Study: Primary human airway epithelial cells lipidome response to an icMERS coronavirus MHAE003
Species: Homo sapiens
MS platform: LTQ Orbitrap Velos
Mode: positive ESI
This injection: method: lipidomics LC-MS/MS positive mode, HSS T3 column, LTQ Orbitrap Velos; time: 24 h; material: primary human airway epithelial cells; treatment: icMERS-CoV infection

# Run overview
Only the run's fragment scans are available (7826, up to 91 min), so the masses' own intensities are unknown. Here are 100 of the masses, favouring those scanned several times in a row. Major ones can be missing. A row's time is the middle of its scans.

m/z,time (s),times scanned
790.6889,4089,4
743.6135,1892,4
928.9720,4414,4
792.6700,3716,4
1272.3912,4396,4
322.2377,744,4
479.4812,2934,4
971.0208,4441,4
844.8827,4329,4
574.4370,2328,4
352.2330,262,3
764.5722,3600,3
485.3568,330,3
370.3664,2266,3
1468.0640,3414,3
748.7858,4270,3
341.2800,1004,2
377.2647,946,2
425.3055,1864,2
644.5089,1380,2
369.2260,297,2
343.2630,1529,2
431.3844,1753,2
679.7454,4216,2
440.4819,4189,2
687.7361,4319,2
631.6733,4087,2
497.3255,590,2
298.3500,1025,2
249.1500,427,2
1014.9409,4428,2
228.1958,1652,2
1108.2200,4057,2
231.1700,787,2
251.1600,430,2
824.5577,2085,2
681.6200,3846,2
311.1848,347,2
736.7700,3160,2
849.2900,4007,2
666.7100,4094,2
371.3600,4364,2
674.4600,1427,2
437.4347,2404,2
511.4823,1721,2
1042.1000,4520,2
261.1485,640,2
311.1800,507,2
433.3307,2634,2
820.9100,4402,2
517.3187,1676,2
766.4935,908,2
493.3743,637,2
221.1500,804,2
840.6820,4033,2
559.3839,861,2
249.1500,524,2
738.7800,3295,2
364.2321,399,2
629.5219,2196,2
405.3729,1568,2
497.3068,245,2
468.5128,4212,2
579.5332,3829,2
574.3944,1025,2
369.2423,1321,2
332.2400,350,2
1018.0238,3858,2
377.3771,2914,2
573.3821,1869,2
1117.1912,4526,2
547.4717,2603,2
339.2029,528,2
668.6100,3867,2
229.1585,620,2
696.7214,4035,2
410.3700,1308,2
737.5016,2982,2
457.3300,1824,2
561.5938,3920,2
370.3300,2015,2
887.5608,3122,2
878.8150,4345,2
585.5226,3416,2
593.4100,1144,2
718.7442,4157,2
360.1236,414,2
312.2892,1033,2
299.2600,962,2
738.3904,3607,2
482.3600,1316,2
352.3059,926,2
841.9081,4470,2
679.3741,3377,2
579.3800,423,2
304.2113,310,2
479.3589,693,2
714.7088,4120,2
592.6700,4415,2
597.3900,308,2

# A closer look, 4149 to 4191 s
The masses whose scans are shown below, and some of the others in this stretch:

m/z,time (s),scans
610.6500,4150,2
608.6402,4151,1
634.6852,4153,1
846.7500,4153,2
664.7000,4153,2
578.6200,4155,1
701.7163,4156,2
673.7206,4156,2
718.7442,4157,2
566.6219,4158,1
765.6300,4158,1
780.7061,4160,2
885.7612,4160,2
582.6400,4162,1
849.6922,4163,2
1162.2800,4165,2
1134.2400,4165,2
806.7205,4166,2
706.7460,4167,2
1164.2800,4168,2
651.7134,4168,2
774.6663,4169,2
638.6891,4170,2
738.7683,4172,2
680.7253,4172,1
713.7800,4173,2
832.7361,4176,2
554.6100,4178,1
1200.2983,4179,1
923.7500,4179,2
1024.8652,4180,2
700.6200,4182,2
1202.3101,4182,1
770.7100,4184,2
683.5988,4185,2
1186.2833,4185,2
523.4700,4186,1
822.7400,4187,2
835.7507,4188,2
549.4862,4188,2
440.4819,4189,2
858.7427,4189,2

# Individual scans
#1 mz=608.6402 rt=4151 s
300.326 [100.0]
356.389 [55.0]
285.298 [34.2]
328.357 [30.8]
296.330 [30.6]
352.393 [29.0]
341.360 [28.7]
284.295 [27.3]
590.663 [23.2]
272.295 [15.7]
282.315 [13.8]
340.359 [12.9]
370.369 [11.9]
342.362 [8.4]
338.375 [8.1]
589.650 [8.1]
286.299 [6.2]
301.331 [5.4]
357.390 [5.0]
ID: Reads as inorganic or metal-containing ion. This scan alone may not settle the call.

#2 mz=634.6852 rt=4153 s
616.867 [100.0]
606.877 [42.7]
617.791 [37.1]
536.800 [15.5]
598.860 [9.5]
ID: Reads as inorganic or metal-containing ion.

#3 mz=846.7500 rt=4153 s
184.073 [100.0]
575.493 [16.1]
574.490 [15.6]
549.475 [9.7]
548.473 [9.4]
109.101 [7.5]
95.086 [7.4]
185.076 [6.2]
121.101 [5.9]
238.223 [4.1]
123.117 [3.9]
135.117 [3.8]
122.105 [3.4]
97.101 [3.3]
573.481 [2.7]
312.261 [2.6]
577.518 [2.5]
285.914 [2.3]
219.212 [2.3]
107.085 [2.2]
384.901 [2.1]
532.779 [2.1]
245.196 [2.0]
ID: Fragments with one fitting formula: 121.101 C9H13+, 109.101 C8H13+, 95.086 C7H11+. Formula: undetermined. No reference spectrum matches.

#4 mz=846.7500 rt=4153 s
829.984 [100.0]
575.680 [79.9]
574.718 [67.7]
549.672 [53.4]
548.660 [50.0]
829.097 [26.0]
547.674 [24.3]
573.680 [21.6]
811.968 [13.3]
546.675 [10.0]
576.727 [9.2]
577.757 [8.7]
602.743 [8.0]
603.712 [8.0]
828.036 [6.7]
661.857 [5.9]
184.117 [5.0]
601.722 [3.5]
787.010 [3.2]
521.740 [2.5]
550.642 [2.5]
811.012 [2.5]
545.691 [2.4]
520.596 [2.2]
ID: The ion is C53H100NO6+. This scan alone may not settle the call.

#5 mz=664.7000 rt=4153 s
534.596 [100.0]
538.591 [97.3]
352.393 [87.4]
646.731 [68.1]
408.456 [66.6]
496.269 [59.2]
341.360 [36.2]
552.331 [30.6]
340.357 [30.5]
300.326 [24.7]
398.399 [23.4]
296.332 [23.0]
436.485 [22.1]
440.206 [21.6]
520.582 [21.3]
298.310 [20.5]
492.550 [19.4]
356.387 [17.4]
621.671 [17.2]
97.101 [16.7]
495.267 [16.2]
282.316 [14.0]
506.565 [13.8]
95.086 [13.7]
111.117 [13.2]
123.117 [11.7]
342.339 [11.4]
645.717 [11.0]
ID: Fragments with one fitting formula: 123.117 C9H15+, 111.117 C8H15+, 97.101 C7H13+, 95.086 C7H11+. Formula: undetermined. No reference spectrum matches.

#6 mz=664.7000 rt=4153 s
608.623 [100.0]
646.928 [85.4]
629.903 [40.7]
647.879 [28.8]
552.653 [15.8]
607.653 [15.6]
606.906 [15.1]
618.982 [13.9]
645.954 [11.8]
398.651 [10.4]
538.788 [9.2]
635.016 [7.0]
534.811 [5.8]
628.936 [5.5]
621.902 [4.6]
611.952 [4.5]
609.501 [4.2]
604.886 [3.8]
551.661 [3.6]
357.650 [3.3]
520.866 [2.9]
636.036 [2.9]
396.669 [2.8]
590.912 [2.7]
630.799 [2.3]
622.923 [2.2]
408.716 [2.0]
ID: Reads as inorganic or metal-containing ion.

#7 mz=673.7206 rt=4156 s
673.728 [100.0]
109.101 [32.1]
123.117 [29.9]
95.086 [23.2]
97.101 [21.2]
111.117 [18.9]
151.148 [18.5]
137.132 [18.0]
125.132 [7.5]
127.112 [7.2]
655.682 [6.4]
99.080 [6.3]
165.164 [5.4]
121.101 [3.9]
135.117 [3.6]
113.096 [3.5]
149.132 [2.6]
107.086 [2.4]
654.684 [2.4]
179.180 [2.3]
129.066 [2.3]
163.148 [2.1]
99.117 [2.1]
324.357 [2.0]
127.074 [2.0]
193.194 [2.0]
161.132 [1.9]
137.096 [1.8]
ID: Formula candidates: C47H93O+ 0.54. If right, neutral C47H92O, [M+H]+. If C47H93O+: assigned product ions: 193.194 C14H25+, 179.180 C13H23+, 165.164 C12H21+, 163.148 C12H19+, 151.148 C11H19+, 149.132 C11H17+, 137.132 C10H17+, 135.117 C10H15+, 127.112 C8H15O+, 125.132 C9H17+, 123.117 C9H15+, 121.101 C9H13+, 113.096 C7H13O+, 111.117 C8H15+, 109.101 C8H13+, 107.086 C8H11+, 99.117 C7H15+, 99.080 C6H11O+, 97.101 C7H13+, 95.086 C7H11+. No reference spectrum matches.

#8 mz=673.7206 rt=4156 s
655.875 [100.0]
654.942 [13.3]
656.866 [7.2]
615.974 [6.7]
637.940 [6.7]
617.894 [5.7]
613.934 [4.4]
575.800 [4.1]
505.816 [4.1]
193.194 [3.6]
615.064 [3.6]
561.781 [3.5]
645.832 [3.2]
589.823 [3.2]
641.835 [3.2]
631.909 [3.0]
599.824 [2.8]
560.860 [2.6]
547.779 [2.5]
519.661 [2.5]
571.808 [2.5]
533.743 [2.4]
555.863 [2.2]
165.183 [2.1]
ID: Reads as inorganic or metal-containing ion.

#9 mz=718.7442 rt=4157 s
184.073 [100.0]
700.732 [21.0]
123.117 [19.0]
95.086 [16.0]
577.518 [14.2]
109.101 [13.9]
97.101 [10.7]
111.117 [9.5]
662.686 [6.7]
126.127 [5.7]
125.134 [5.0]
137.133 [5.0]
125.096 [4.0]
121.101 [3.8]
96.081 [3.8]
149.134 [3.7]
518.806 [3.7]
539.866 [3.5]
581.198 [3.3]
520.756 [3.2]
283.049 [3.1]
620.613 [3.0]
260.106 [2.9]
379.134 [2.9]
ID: Precursor loses H2O to 700.732. Fragments with one fitting formula: 137.133 C10H17+, 126.127 C8H16N+, 123.117 C9H15+, 111.117 C8H15+, 109.101 C8H13+, 97.101 C7H13+, 95.086 C7H11+. Formula: undetermined. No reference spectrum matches.

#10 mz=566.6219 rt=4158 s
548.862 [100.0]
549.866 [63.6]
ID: Reads as inorganic or metal-containing ion. This scan alone may not settle the call.

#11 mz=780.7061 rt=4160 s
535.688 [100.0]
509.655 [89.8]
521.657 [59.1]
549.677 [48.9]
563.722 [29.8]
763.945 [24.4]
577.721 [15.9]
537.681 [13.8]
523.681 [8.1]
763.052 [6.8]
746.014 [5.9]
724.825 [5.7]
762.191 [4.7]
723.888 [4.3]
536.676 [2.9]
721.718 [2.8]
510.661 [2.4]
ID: The ion is C48H94NO6+. This scan alone may not settle the call.

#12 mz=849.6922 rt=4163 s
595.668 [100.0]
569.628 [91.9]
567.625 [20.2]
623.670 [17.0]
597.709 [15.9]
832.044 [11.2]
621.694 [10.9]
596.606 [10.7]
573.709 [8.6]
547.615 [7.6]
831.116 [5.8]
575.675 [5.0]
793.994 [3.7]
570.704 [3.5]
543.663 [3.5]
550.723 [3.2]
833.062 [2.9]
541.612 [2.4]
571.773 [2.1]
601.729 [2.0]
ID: Tentative composition C53H94NaO6+. This scan alone may not settle the call.

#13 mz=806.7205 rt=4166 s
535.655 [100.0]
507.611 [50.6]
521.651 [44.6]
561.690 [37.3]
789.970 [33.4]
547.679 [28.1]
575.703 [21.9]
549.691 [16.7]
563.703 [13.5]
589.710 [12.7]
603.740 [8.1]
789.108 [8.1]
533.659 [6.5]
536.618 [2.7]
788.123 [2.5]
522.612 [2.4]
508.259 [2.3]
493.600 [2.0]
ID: The ion is C50H96NO6+. This scan alone may not settle the call.

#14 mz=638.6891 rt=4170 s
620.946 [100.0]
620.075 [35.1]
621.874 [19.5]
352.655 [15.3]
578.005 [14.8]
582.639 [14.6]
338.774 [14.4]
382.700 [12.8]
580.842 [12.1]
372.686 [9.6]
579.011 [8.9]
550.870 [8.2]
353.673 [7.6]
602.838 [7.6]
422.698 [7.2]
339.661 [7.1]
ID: Reads as inorganic or metal-containing ion.

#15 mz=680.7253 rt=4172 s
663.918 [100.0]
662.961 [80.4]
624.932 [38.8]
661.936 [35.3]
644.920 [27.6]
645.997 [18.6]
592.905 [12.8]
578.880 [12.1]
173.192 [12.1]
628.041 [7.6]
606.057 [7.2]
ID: Reads as inorganic or metal-containing ion.

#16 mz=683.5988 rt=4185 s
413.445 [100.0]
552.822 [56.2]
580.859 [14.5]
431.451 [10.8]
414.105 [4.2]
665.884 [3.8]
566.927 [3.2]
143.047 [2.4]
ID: Tentative composition C42H83O4S+. This scan alone may not settle the call. Some main peaks are unassigned, so the spectrum may be mixed.

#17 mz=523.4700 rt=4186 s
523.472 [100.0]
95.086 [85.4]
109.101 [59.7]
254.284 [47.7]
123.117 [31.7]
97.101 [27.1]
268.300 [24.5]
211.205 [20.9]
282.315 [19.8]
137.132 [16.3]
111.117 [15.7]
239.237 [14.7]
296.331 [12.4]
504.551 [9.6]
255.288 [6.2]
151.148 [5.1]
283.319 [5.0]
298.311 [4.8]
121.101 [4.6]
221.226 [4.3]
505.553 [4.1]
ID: Tentative composition C33H63O4+.
Fragment ions:
m/z 95.086 C7H11+
m/z 97.101 C7H13+
m/z 109.101 C8H13+
m/z 111.117 C8H15+
m/z 121.101 C9H13+
m/z 123.117 C9H15+
m/z 137.132 C10H17+
m/z 151.148 C11H19+
m/z 211.205 C14H27O+
m/z 221.226 C16H29+
m/z 239.237 C16H31O+
m/z 523.472 C33H63O4+ (precursor)

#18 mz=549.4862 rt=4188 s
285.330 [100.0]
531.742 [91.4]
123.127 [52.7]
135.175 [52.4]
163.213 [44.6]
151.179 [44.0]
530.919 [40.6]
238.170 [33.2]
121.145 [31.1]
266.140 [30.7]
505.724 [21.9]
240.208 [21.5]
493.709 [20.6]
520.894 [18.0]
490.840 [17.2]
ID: The ion is C35H65O4+. This scan alone may not settle the call.

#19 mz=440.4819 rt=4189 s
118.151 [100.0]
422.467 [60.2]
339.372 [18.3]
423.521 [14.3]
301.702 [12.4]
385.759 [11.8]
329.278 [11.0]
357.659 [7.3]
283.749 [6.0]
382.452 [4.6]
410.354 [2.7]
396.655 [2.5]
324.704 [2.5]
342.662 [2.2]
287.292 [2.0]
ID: The ion is C29H62NO+. This scan alone may not settle the call. Some main peaks are unassigned, so the spectrum may be mixed.

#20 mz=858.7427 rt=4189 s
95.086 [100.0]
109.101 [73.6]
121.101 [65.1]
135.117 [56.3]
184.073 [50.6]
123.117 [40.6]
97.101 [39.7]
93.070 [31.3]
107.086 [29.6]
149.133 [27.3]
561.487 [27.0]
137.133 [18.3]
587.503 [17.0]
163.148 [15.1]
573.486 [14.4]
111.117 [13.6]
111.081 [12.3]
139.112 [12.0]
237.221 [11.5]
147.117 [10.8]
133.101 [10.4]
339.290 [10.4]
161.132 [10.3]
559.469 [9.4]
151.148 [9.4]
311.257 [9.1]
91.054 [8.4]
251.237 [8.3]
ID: Fragments with one fitting formula: 163.148 C12H19+, 161.132 C12H17+, 151.148 C11H19+, 149.133 C11H17+, 147.117 C11H15+, 137.133 C10H17+, 135.117 C10H15+, 133.101 C10H13+, 123.117 C9H15+, 121.101 C9H13+, 111.117 C8H15+, 111.081 C7H11O+, 109.101 C8H13+, 107.086 C8H11+, 97.101 C7H13+, 95.086 C7H11+, 93.070 C7H9+, 91.054 C7H7+. Formula: undetermined. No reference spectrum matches.

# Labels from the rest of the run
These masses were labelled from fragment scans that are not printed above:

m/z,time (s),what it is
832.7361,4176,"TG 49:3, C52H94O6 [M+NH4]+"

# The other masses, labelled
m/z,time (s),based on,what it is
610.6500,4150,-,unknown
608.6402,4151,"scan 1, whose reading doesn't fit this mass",unknown
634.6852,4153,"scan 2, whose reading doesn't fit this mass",unknown
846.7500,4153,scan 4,probably C53H100NO6+
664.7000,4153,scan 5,unknown
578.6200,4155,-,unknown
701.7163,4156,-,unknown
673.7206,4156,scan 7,unknown
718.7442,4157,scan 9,unknown
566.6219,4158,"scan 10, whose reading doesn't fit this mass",unknown
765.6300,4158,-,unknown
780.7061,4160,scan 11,probably C48H94NO6+
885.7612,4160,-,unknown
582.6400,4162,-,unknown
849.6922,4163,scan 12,tentatively C53H94NaO6+
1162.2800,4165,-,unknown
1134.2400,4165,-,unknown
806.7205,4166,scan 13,probably C50H96NO6+
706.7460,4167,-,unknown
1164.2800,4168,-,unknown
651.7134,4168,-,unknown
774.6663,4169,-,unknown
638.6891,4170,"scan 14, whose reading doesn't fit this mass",unknown
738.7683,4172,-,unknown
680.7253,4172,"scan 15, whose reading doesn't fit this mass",unknown
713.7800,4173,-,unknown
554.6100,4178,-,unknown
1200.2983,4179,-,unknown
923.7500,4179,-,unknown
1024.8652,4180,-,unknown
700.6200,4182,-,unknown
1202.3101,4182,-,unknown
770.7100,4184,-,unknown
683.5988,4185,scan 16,tentatively C42H83O4S+ (the spectrum may be mixed)
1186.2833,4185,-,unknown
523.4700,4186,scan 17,tentatively C33H63O4+
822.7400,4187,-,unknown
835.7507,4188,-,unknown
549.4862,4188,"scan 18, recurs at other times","probably C35H65O4+ (perhaps background, or a peak's tail)"
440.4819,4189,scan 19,probably C29H62NO+ (the spectrum may be mixed)
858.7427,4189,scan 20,unknown